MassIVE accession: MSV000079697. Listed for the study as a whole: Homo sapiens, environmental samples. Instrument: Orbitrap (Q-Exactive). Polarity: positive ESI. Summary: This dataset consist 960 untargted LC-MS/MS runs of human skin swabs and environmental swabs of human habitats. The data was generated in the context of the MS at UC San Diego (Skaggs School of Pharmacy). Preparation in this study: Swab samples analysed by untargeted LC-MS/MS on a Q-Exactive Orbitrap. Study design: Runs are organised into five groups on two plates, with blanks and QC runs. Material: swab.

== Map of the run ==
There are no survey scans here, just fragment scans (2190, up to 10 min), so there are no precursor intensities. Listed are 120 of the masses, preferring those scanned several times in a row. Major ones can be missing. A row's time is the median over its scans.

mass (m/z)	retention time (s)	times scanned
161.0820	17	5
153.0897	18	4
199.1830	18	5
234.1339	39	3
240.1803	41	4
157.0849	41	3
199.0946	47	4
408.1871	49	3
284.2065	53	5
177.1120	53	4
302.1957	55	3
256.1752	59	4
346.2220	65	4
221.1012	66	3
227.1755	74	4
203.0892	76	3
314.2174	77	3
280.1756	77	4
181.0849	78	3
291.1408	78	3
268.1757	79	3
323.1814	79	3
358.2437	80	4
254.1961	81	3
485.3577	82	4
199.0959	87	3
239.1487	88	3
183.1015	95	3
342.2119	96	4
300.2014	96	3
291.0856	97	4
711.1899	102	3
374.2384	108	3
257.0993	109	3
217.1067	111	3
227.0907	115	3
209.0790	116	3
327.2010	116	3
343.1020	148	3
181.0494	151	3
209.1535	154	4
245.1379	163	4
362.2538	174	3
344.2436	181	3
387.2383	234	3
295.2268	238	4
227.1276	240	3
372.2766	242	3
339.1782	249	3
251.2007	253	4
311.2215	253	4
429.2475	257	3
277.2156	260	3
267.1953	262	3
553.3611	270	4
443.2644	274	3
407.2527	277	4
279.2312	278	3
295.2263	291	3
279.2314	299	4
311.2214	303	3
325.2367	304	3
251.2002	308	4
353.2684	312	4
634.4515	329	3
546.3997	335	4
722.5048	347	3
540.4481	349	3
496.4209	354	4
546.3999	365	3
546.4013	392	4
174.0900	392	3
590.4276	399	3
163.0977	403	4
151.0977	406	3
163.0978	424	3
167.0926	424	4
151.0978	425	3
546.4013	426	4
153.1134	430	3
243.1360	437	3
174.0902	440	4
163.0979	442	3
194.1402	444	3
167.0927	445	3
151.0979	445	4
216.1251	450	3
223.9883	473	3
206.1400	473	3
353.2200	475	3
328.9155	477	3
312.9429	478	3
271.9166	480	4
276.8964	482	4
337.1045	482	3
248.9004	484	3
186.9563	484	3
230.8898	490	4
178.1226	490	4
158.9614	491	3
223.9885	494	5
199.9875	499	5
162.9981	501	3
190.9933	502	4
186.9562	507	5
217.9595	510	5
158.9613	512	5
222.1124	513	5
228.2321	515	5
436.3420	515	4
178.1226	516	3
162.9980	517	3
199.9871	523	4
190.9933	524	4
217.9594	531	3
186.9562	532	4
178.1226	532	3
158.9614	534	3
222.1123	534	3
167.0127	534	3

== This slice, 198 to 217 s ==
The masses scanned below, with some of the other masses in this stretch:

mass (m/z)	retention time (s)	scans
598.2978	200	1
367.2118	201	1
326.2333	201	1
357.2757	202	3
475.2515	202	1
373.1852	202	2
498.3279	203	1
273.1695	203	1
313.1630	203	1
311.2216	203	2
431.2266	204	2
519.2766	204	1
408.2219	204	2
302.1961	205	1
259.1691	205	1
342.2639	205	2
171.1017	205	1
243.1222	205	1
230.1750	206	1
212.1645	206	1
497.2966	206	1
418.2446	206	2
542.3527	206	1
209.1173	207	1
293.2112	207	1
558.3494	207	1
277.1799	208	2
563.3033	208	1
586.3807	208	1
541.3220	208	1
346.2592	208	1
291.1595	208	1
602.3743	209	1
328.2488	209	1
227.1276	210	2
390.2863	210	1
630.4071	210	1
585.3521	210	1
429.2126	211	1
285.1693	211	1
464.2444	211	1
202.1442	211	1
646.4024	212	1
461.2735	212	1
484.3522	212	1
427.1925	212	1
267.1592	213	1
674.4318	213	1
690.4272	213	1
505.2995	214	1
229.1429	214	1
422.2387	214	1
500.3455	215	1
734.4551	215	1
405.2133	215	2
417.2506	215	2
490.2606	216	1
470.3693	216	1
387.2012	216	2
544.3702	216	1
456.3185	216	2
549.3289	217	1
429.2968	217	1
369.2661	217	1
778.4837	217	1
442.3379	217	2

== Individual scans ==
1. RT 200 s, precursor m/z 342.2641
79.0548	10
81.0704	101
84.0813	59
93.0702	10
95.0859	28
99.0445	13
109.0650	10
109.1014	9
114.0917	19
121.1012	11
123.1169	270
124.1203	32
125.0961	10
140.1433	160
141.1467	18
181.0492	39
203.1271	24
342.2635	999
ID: The ion is C19H36NO4+. Likely class: Fatty Acyls.
Peak formulas, by exact mass:
  342.2635: C19H36NO4+ precursor
  140.1433: C9H18N+
  123.1169: C9H15+
  121.1012: C9H13+
  114.0917: C6H12NO+
  99.0445: C5H7O2+
  95.0859: C7H11+
  84.0813: C5H10N+
  81.0704: C6H9+

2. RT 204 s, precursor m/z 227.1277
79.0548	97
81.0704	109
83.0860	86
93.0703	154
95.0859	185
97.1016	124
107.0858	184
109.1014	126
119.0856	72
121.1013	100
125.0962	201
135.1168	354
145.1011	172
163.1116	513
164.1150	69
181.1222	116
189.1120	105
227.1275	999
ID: The ion is C12H19O4+.
Peak formulas, by exact mass:
  227.1275: C12H19O4+ precursor
  189.1120: C9H17O4+ (C3H2 lost)
  181.1222: C11H17O2+ (CH2O2 lost)
  163.1116: C11H15O+ (CH2O2 + H2O lost)
  145.1011: C11H13+
  135.1168: C10H15+ (C2H4O4 lost)
  125.0962: C8H13O+
  121.1013: C9H13+
  119.0856: C9H11+
  109.1014: C8H13+
  107.0858: C8H11+
  97.1016: C7H13+
  95.0859: C7H11+
  93.0703: C7H9+
  83.0860: C6H11+
  81.0704: C6H9+
  79.0548: C6H7+

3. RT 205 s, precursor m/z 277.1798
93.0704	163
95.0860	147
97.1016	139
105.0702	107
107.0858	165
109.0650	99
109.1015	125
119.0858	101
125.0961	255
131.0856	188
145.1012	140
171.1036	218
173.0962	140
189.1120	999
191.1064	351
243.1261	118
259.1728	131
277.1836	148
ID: The ion is C17H25O3+.
Peak formulas, by exact mass:
  277.1836: C17H25O3+ precursor
  191.1064: C12H15O2+ (C5H10O lost)
  173.0962: C12H13O+
  145.1012: C11H13+
  131.0856: C10H11+
  125.0961: C8H13O+
  119.0858: C9H11+
  109.1015: C8H13+
  109.0650: C7H9O+
  107.0858: C8H11+
  105.0702: C8H9+
  97.1016: C7H13+
  95.0860: C7H11+
  93.0704: C7H9+

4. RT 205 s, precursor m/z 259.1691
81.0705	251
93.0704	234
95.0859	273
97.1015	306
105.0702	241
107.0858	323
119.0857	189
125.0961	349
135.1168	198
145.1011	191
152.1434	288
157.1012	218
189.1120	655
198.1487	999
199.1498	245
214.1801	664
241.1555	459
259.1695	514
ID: Best ion formula, uncertain: C17H23O2+.
Peak formulas, by exact mass:
  259.1695: C17H23O2+ precursor
  157.1012: C12H13+
  145.1011: C11H13+
  135.1168: C10H15+
  125.0961: C8H13O+
  119.0857: C9H11+
  107.0858: C8H11+
  105.0702: C8H9+
  97.1015: C7H13+
  95.0859: C7H11+
  93.0704: C7H9+
  81.0705: C6H9+

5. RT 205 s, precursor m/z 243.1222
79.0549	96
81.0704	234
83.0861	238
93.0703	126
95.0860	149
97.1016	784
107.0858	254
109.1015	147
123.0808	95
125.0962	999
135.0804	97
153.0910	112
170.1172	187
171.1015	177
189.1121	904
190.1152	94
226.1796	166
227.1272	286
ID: The ion is C12H19O5+.
Peak formulas, by exact mass:
  189.1121: C9H17O4+ (C3H2O lost)
  171.1015: C9H15O3+ (C3H4O2 lost)
  153.0910: C9H13O2+ (C3H6O3 lost)
  135.0804: C9H11O+
  125.0962: C8H13O+
  123.0808: C8H11O+
  109.1015: C8H13+
  107.0858: C8H11+
  97.1016: C7H13+
  95.0860: C7H11+
  93.0703: C7H9+
  83.0861: C6H11+
  81.0704: C6H9+
  79.0549: C6H7+

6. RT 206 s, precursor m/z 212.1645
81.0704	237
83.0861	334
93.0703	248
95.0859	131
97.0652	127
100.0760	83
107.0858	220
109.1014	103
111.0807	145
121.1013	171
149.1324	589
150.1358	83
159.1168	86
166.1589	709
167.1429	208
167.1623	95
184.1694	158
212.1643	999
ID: The ion is C12H22NO2+.
Peak formulas, by exact mass:
  212.1643: C12H22NO2+ precursor
  184.1694: C11H22NO+ (CO lost)
  167.1429: C11H19O+ (CH3NO lost)
  166.1589: C11H20N+ (CH2O2 lost)
  159.1168: C12H15+ (2 H2O + NH3 lost)
  149.1324: C11H17+ (CH5NO2 lost)
  121.1013: C9H13+ (C3H9NO2 lost)
  111.0807: C7H11O+
  109.1014: C8H13+
  107.0858: C8H11+
  100.0760: C5H10NO+
  97.0652: C6H9O+
  95.0859: C7H11+
  93.0703: C7H9+
  83.0861: C6H11+
  81.0704: C6H9+

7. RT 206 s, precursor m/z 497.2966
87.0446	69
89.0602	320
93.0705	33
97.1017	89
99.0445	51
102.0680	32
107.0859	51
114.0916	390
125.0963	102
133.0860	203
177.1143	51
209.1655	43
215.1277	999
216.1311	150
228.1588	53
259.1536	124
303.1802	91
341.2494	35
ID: Likely formula C23H44O11 ([M+H]+, ion C23H45O11+).
Peak formulas, by exact mass:
  303.1802: C15H27O6+
  259.1536: C13H23O5+
  215.1277: C11H19O4+
  125.0963: C8H13O+
  107.0859: C8H11+
  99.0445: C5H7O2+
  97.1017: C7H13+
  89.0602: C4H9O2+
  87.0446: C4H7O2+
Ranked candidates for C23H44O11 [M+H]+:
  O=C(CCCCCCCC(=O)OCCOCCOCCOCCO)OCCOCCOCCO (in silico) (0.08)
  O=C(O)CCCCCCCC(=O)OCCOCCOCCOCCOCCOCCOCCO (in silico) (0.05)
  none of these (0.87)

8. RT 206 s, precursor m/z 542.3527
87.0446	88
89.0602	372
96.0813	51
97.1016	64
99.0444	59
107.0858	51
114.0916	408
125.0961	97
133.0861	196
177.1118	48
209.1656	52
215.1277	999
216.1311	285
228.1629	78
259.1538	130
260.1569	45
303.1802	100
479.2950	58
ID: The ion is C25H52NO11+.
Peak formulas, by exact mass:
  259.1538: C13H23O5+
  215.1277: C11H19O4+
  177.1118: C8H17O4+
  125.0961: C8H13O+
  107.0858: C8H11+
  99.0444: C5H7O2+
  97.1016: C7H13+
  89.0602: C4H9O2+
  87.0446: C4H7O2+

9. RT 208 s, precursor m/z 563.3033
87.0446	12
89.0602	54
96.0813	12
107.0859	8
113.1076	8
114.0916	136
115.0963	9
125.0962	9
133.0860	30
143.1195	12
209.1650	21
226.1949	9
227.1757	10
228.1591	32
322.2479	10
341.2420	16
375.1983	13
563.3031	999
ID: The ion is C25H48NaO12+. This ion alone may not settle the call.

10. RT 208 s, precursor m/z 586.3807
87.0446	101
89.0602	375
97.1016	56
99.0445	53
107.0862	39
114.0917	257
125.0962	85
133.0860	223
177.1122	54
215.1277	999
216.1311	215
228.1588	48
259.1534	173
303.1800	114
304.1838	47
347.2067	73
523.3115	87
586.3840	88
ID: Best ion formula, uncertain: C27H56NO12+.
Peak formulas, by exact mass:
  586.3840: C27H56NO12+ precursor
  523.3115: C25H47O11+
  303.1800: C15H27O6+
  259.1534: C13H23O5+
  228.1588: C12H22NO3+
  215.1277: C11H19O4+
  177.1122: C8H17O4+
  125.0962: C8H13O+
  99.0445: C5H7O2+
  97.1016: C7H13+
  89.0602: C4H9O2+
  87.0446: C4H7O2+

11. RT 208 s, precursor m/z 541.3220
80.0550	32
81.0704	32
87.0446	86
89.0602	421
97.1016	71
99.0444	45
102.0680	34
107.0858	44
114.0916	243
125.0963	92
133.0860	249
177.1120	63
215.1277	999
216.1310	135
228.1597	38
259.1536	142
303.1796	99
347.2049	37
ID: Likely formula C25H48O12 ([M+H]+, ion C25H49O12+).
Peak formulas, by exact mass:
  303.1796: C15H27O6+
  259.1536: C13H23O5+
  215.1277: C11H19O4+
  177.1120: C8H17O4+
  125.0963: C8H13O+
  107.0858: C8H11+
  99.0444: C5H7O2+
  97.1016: C7H13+
  89.0602: C4H9O2+
  87.0446: C4H7O2+
Ranked candidates for C25H48O12 [M+H]+:
  O=C(CCCCCCCC(=O)OCCOCCOCCOCCO)OCCOCCOCCOCCO (in silico) (0.09)
  O=C(O)CCCCCCCC(=O)OCCOCCOCCOCCOCCOCCOCCOCCO (in silico) (0.07)
  none of these (0.84)

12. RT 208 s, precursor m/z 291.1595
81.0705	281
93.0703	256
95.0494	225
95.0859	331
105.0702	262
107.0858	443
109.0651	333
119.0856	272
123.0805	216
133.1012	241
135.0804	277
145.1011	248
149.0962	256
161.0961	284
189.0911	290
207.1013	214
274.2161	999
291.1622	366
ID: The ion is C17H23O4+.
Peak formulas, by exact mass:
  291.1622: C17H23O4+ precursor
  207.1013: C12H15O3+ (C5H8O lost)
  189.0911: C12H13O2+
  161.0961: C11H13O+
  149.0962: C10H13O+
  145.1011: C11H13+
  135.0804: C9H11O+
  123.0805: C8H11O+
  119.0856: C9H11+
  109.0651: C7H9O+
  107.0858: C8H11+
  105.0702: C8H9+
  95.0859: C7H11+
  95.0494: C6H7O+
  93.0703: C7H9+
  81.0705: C6H9+

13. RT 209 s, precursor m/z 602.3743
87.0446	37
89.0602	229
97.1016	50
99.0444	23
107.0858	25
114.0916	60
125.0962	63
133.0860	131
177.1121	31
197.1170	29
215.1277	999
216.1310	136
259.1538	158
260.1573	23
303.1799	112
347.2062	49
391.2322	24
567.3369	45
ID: Likely formula C27H52O13 ([M+NH4]+, ion C27H56NO13+).
Peak formulas, by exact mass:
  567.3369: C27H51O12+ (H2O + NH3 lost)
  303.1799: C15H27O6+
  259.1538: C13H23O5+
  215.1277: C11H19O4+
  125.0962: C8H13O+
  97.1016: C7H13+
  89.0602: C4H9O2+
Ranked candidates for C27H52O13 [M+NH4]+:
  O=C(O)CCCCCCCC(=O)OCCOCCOCCOCCOCCOCCOCCOCCOCCO (in silico) (0.15)
  O=C(CCCCCCCC(=O)OCCOCCOCCOCCOCCO)OCCOCCOCCOCCO (in silico) (0.07)
  none of these (0.78)

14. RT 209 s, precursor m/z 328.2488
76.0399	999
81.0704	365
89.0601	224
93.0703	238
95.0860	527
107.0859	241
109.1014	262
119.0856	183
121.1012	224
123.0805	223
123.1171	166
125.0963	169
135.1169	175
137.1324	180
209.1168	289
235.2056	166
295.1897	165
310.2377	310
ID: A weak lead: FA 16:1;O amide of glycine, C18H33NO4, [M+H]+.
Peak formulas, by exact mass:
  310.2377: C18H32NO3+ (H2O lost)
  235.2056: C16H27O+ (C2H7NO3 lost)
  137.1324: C10H17+
  135.1169: C10H15+
  125.0963: C8H13O+
  123.1171: C9H15+
  123.0805: C8H11O+
  121.1012: C9H13+
  119.0856: C9H11+
  109.1014: C8H13+
  107.0859: C8H11+
  95.0860: C7H11+
  93.0703: C7H9+
  81.0704: C6H9+
  76.0399: C2H6NO2+

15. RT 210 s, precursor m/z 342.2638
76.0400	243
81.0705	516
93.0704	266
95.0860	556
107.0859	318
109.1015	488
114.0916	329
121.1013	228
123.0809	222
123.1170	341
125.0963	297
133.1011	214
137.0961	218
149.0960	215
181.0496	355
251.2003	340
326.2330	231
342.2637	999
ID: Best ion formula, uncertain: C19H36NO4+.
Peak formulas, by exact mass:
  342.2637: C19H36NO4+ precursor
  326.2330: C18H32NO4+ (CH4 lost)
  251.2003: C16H27O2+ (C3H9NO2 lost)
  149.0960: C10H13O+
  137.0961: C9H13O+
  125.0963: C8H13O+
  123.1170: C9H15+
  123.0809: C8H11O+
  121.1013: C9H13+
  114.0916: C6H12NO+
  109.1015: C8H13+
  107.0859: C8H11+
  95.0860: C7H11+
  93.0704: C7H9+
  81.0705: C6H9+
  76.0400: C2H6NO2+

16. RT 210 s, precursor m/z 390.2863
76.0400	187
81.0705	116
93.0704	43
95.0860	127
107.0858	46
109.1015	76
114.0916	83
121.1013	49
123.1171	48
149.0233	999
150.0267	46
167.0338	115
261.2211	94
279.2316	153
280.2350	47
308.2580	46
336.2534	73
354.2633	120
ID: Best ion formula, uncertain: C20H40NO6+. A better scan would help confirm this.
Peak formulas, by exact mass:
  354.2633: C20H36NO4+ (2 H2O lost)
  336.2534: C20H34NO3+ (3 H2O lost)
  308.2580: C19H34NO2+
  279.2316: C18H31O2+
  261.2211: C18H29O+
  167.0338: C8H7O4+
  149.0233: C8H5O3+
  123.1171: C9H15+
  121.1013: C9H13+
  114.0916: C6H12NO+
  109.1015: C8H13+
  107.0858: C8H11+
  95.0860: C7H11+
  93.0704: C7H9+
  81.0705: C6H9+
  76.0400: C2H6NO2+

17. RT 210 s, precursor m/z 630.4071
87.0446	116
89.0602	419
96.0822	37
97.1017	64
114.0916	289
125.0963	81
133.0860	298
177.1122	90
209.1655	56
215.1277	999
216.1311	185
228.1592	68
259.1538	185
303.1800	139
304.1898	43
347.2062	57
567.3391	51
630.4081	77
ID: Best ion formula, uncertain: C29H60NO13+.
Peak formulas, by exact mass:
  630.4081: C29H60NO13+ precursor
  567.3391: C27H51O12+
  303.1800: C15H27O6+
  259.1538: C13H23O5+
  228.1592: C12H22NO3+
  215.1277: C11H19O4+
  177.1122: C8H17O4+
  125.0963: C8H13O+
  97.1017: C7H13+
  89.0602: C4H9O2+
  87.0446: C4H7O2+

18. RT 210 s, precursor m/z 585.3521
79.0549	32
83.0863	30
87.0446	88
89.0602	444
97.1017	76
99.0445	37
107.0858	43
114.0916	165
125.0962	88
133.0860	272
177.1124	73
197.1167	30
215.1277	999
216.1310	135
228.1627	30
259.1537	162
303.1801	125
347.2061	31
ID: Fragments with one fitting formula: 125.0962 C8H13O+, 114.0916 C6H12NO+, 97.1017 C7H13+, 89.0602 C4H9O2+, 87.0446 C4H7O2+. Commonly read as 89.0602 (polyethylene glycol unit), though other structures fit. Tentative formulas, best first: C33H49N2O7+ 0.19. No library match.

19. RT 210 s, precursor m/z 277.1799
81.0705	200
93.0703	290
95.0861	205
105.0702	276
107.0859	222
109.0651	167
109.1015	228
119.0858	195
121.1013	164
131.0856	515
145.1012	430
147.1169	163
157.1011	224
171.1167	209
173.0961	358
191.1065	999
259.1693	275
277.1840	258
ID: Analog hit: Dihydroartemisinin | CC1CCC2C(C)C(O)OC3OC4(C)CCC1C32OO4 | [M+H-2H2O]+ | delta +28.0313 | +C2H4. Ion formula C17H25O3+. The scaffold is a hypothesis.
Peak formulas, by exact mass:
  259.1693: C17H23O2+ (H2O lost)
  191.1065: C12H15O2+ (C5H10O lost)
  173.0961: C12H13O+
  171.1167: C13H15+
  157.1011: C12H13+
  147.1169: C11H15+
  145.1012: C11H13+
  131.0856: C10H11+
  121.1013: C9H13+
  119.0858: C9H11+
  109.1015: C8H13+
  109.0651: C7H9O+
  107.0859: C8H11+
  105.0702: C8H9+
  95.0861: C7H11+
  93.0703: C7H9+
  81.0705: C6H9+

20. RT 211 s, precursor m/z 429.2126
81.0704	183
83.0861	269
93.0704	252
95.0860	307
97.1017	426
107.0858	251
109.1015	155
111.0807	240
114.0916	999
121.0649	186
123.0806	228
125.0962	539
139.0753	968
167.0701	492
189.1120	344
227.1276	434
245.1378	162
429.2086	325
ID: Best ion formula, uncertain: C21H33O9+. A better scan would help confirm this.
Peak formulas, by exact mass:
  429.2086: C21H33O9+ precursor
  245.1378: C12H21O5+
  227.1276: C12H19O4+
  189.1120: C9H17O4+
  167.0701: C9H11O3+
  139.0753: C8H11O2+
  125.0962: C8H13O+
  123.0806: C8H11O+
  121.0649: C8H9O+
  111.0807: C7H11O+
  109.1015: C8H13+
  107.0858: C8H11+
  97.1017: C7H13+
  95.0860: C7H11+
  93.0704: C7H9+
  83.0861: C6H11+
  81.0704: C6H9+

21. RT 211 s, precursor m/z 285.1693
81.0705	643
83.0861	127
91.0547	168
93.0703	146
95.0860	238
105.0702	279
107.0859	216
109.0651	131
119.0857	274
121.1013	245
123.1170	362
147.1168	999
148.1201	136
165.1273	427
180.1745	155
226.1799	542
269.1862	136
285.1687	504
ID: Likely formula C15H24O5 ([M+H]+, ion C15H25O5+).
Peak formulas, by exact mass:
  285.1687: C15H25O5+ precursor
  165.1273: C11H17O+
  147.1168: C11H15+
  123.1170: C9H15+
  121.1013: C9H13+
  119.0857: C9H11+
  109.0651: C7H9O+
  107.0859: C8H11+
  105.0702: C8H9+
  95.0860: C7H11+
  93.0703: C7H9+
  91.0547: C7H7+
  83.0861: C6H11+
  81.0705: C6H9+

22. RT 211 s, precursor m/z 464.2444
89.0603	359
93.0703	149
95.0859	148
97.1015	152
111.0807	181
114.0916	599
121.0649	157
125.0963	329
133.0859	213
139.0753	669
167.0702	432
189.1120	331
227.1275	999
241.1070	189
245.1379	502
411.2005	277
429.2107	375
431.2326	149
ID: Fragments with one fitting formula: 125.0963 C8H13O+, 121.0649 C8H9O+, 114.0916 C6H12NO+, 111.0807 C7H11O+, 97.1015 C7H13+, 95.0859 C7H11+, 93.0703 C7H9+, 89.0603 C4H9O2+. Commonly read as 89.0603 (polyethylene glycol unit), though other structures fit. Tentative formulas, best first: C25H38NO5S+ 0.09. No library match.

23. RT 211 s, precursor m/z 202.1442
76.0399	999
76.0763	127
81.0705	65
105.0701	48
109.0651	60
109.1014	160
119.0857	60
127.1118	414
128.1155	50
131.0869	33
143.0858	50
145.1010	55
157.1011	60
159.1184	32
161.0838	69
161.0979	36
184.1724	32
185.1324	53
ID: Capryloylglycine, C10H19NO3, [M+H]+, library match (level 2). SMILES CCCCCCCC(=O)NCC(=O)O.
Peak formulas, by exact mass:
  127.1118: C8H15O+ (piece *C(=O)CCCCCCC)
  119.0857: C9H11+
  109.1014: C8H13+ (C2H7NO3 lost)
  109.0651: C7H9O+
  105.0701: C8H9+
  81.0705: C6H9+
  76.0763: C3H10NO+
  76.0399: C2H6NO2+

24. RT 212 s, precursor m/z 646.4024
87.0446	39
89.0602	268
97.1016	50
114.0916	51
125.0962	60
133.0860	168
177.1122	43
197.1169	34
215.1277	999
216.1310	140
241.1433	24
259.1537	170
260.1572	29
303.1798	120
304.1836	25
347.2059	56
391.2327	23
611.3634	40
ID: Likely formula C29H56O14 ([M+NH4]+, ion C29H60NO14+).
Peak formulas, by exact mass:
  611.3634: C29H55O13+ (H2O + NH3 lost)
  347.2059: C17H31O7+
  303.1798: C15H27O6+
  259.1537: C13H23O5+
  215.1277: C11H19O4+
  177.1122: C8H17O4+
  125.0962: C8H13O+
  97.1016: C7H13+
  89.0602: C4H9O2+
Ranked candidates for C29H56O14 [M+NH4]+:
  O=C(O)CCCCCCCC(=O)OCCOCCOCCOCCOCCOCCOCCOCCOCCOCCO (in silico) (0.16)
  none of these (0.84)

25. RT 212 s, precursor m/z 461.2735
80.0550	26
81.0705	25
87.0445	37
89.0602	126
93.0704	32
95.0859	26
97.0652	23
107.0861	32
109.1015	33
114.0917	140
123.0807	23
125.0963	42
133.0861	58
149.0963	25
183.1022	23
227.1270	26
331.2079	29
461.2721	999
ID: Likely formula C21H42O9 ([M+Na]+, ion C21H42NaO9+). This ion alone may not settle the call.
Peak formulas, by exact mass:
  461.2721: C21H42NaO9+ precursor
  183.1022: C10H15O3+
  149.0963: C10H13O+
  125.0963: C8H13O+
  123.0807: C8H11O+
  109.1015: C8H13+
  107.0861: C8H11+
  97.0652: C6H9O+
  95.0859: C7H11+
  93.0704: C7H9+
  89.0602: C4H9O2+
  87.0445: C4H7O2+
  81.0705: C6H9+

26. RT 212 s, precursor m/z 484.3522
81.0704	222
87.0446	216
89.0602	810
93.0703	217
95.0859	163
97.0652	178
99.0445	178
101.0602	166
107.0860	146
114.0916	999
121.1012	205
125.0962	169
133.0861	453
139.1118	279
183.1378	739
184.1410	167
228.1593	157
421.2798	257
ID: Fragments with one fitting formula: 139.1118 C9H15O+, 125.0962 C8H13O+, 121.1012 C9H13+, 114.0916 C6H12NO+, 107.0860 C8H11+, 101.0602 C5H9O2+, 99.0445 C5H7O2+, 97.0652 C6H9O+, 95.0859 C7H11+, 93.0703 C7H9+, 89.0602 C4H9O2+, 87.0446 C4H7O2+, 81.0704 C6H9+. Commonly read as 89.0602 (polyethylene glycol unit), though other structures fit. Formula: undetermined. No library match.

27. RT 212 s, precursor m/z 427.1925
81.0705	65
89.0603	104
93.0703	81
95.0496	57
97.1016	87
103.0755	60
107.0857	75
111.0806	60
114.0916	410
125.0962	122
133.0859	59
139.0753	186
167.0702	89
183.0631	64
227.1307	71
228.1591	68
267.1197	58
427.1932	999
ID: Best ion formula, uncertain: C19H32NaO9+. A better scan would help confirm this.
Peak formulas, by exact mass:
  427.1932: C19H32NaO9+ precursor
  267.1197: C12H20NaO5+
  183.0631: C7H12NaO4+
  167.0702: C9H11O3+
  139.0753: C8H11O2+
  125.0962: C8H13O+
  111.0806: C7H11O+
  107.0857: C8H11+
  103.0755: C5H11O2+
  97.1016: C7H13+
  95.0496: C6H7O+
  93.0703: C7H9+
  89.0603: C4H9O2+
  81.0705: C6H9+

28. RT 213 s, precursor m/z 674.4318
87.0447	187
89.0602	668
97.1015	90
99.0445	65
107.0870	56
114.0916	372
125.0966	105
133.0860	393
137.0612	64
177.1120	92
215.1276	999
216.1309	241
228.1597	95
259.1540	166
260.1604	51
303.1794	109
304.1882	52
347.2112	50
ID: The ion is C31H64NO14+. A better scan would help confirm this.
Peak formulas, by exact mass:
  303.1794: C15H27O6+
  259.1540: C13H23O5+
  228.1597: C12H22NO3+
  215.1276: C11H19O4+
  177.1120: C8H17O4+
  125.0966: C8H13O+
  99.0445: C5H7O2+
  97.1015: C7H13+
  89.0602: C4H9O2+
  87.0447: C4H7O2+

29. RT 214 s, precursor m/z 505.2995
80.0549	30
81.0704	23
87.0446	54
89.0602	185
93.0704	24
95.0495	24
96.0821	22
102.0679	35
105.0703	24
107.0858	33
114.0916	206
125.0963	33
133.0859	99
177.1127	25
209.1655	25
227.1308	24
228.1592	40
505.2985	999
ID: Fragments with one fitting formula: 125.0963 C8H13O+, 114.0916 C6H12NO+, 107.0858 C8H11+, 105.0703 C8H9+, 95.0495 C6H7O+, 93.0704 C7H9+, 89.0602 C4H9O2+, 87.0446 C4H7O2+, 81.0704 C6H9+. Commonly read as 89.0602 (polyethylene glycol unit), though other structures fit. Formula: undetermined. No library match.

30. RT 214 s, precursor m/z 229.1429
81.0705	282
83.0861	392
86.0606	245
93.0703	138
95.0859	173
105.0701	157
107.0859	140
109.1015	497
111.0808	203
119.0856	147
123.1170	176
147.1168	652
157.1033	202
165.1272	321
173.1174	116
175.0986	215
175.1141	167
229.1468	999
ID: Neutral losses: CH2O2 + H2O to 165.1272, C6H10O4 to 83.0861. Fragments with one fitting formula: 173.1174 C9H17O3+, 123.1170 C9H15+, 111.0808 C7H11O+, 109.1015 C8H13+, 107.0859 C8H11+, 95.0859 C7H11+, 93.0703 C7H9+, 83.0861 C6H11+, 81.0705 C6H9+. Formula: undetermined. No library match.

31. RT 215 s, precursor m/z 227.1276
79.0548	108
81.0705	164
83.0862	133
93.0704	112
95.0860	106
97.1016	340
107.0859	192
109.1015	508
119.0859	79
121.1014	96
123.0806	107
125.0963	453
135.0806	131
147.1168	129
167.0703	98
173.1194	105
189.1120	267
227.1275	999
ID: The ion is C12H19O4+.
Peak formulas, by exact mass:
  227.1275: C12H19O4+ precursor
  189.1120: C9H17O4+ (C3H2 lost)
  167.0703: C9H11O3+ (C3H8O lost)
  147.1168: C11H15+ (CH4O4 lost)
  135.0806: C9H11O+ (C3H8O3 lost)
  125.0963: C8H13O+
  123.0806: C8H11O+
  121.1014: C9H13+
  119.0859: C9H11+
  109.1015: C8H13+
  107.0859: C8H11+
  97.1016: C7H13+
  95.0860: C7H11+
  93.0704: C7H9+
  83.0862: C6H11+
  81.0705: C6H9+
  79.0548: C6H7+

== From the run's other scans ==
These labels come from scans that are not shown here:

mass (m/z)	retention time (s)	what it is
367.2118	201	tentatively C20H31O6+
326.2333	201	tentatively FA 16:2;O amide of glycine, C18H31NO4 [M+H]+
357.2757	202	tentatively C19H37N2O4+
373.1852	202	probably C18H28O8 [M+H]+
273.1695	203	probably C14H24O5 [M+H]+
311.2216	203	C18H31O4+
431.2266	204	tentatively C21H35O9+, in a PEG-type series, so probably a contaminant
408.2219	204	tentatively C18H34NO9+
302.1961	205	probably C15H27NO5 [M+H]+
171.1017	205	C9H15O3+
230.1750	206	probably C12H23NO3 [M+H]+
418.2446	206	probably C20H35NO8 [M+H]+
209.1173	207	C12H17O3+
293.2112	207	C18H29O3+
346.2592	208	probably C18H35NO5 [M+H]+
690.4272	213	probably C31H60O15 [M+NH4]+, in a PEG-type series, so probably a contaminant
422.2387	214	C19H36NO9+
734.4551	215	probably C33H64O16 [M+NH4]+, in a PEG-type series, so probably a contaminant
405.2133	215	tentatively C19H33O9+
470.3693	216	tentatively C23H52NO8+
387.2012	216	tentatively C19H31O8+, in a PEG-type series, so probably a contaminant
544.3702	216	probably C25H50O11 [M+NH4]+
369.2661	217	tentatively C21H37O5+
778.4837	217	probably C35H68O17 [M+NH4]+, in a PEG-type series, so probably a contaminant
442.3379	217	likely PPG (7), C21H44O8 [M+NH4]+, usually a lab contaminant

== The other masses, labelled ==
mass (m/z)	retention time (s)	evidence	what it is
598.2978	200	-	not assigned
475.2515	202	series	probably an ethoxylated polymer, in a series with steps of C2H4O
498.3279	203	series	probably an ethoxylated polymer, in a series with steps of C2H4O
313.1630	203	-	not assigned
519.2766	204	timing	probably [M+Na]+ of the molecule that gives 497.2966 (C23H44O11)
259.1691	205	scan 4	tentatively C17H23O2+
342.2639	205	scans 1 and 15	C19H36NO4+
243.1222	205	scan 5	C12H19O5+
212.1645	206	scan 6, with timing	probably [M+H-H2O]+ of the molecule that gives 230.1750 (C12H23NO3)
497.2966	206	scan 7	probably C23H44O11 [M+H]+
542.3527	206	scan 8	C25H52NO11+, in a PEG-type series, so probably a contaminant
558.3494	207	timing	probably [M+NH4]+ of the molecule that gives 541.3220 (C25H48O12)
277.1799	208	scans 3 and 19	C17H25O3+
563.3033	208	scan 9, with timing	probably [M+Na]+ of the molecule that gives 541.3220 (C25H48O12)
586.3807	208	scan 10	tentatively C27H56NO12+, in a PEG-type series, so probably a contaminant
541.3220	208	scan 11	probably C25H48O12 [M+H]+
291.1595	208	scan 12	C17H23O4+
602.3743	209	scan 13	probably C27H52O13 [M+NH4]+, in a PEG-type series, so probably a contaminant
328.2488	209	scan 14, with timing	tentatively FA 16:1;O amide of glycine, C18H33NO4 [M+H]+, though it may just be [M+H-H2O]+ of the molecule that gives 346.2592 (C18H35NO5)
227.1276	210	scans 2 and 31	C12H19O4+
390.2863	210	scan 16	tentatively C20H40NO6+
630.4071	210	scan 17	tentatively C29H60NO13+, in a PEG-type series, so probably a contaminant
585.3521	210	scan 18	not assigned
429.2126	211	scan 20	tentatively C21H33O9+
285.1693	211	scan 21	probably C15H24O5 [M+H]+
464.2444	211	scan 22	not assigned
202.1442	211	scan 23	putatively Capryloylglycine, C10H19NO3 [M+H]+
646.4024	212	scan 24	probably C29H56O14 [M+NH4]+, in a PEG-type series, so probably a contaminant
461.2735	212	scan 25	probably C21H42O9 [M+Na]+
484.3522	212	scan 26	not assigned
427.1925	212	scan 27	tentatively C19H32NaO9+
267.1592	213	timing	probably [M+H-H2O]+ of the molecule that gives 285.1693 (C15H24O5)
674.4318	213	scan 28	probably C31H64NO14+, in a PEG-type series, so probably a contaminant
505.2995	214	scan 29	not assigned
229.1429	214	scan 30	not assigned
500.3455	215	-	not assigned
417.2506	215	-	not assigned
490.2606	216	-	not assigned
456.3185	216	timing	probably [M+NH4]+ of the molecule that gives 461.2735 (C21H42O9)
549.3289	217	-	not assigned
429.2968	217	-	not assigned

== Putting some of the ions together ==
- At 206 s, 2 masses probably come from one molecule, C12H23NO3: 230.1750 [M+H]+ and 212.1645 [M+H-H2O]+.
- At 206 s, 2 masses probably come from one molecule, C23H44O11: 497.2966 [M+H]+ and 519.2766 [M+Na]+.
- At 208 s, 3 masses probably come from one molecule, C25H48O12: 541.3220 [M+H]+, 563.3033 [M+Na]+ and 558.3494 [M+NH4]+.
- At 211 s, 2 masses probably come from one molecule, C15H24O5: 285.1693 [M+H]+ and 267.1592 [M+H-H2O]+.
- At 212 s, 2 masses probably come from one molecule, C21H42O9: 461.2735 [M+Na]+ and 456.3185 [M+NH4]+.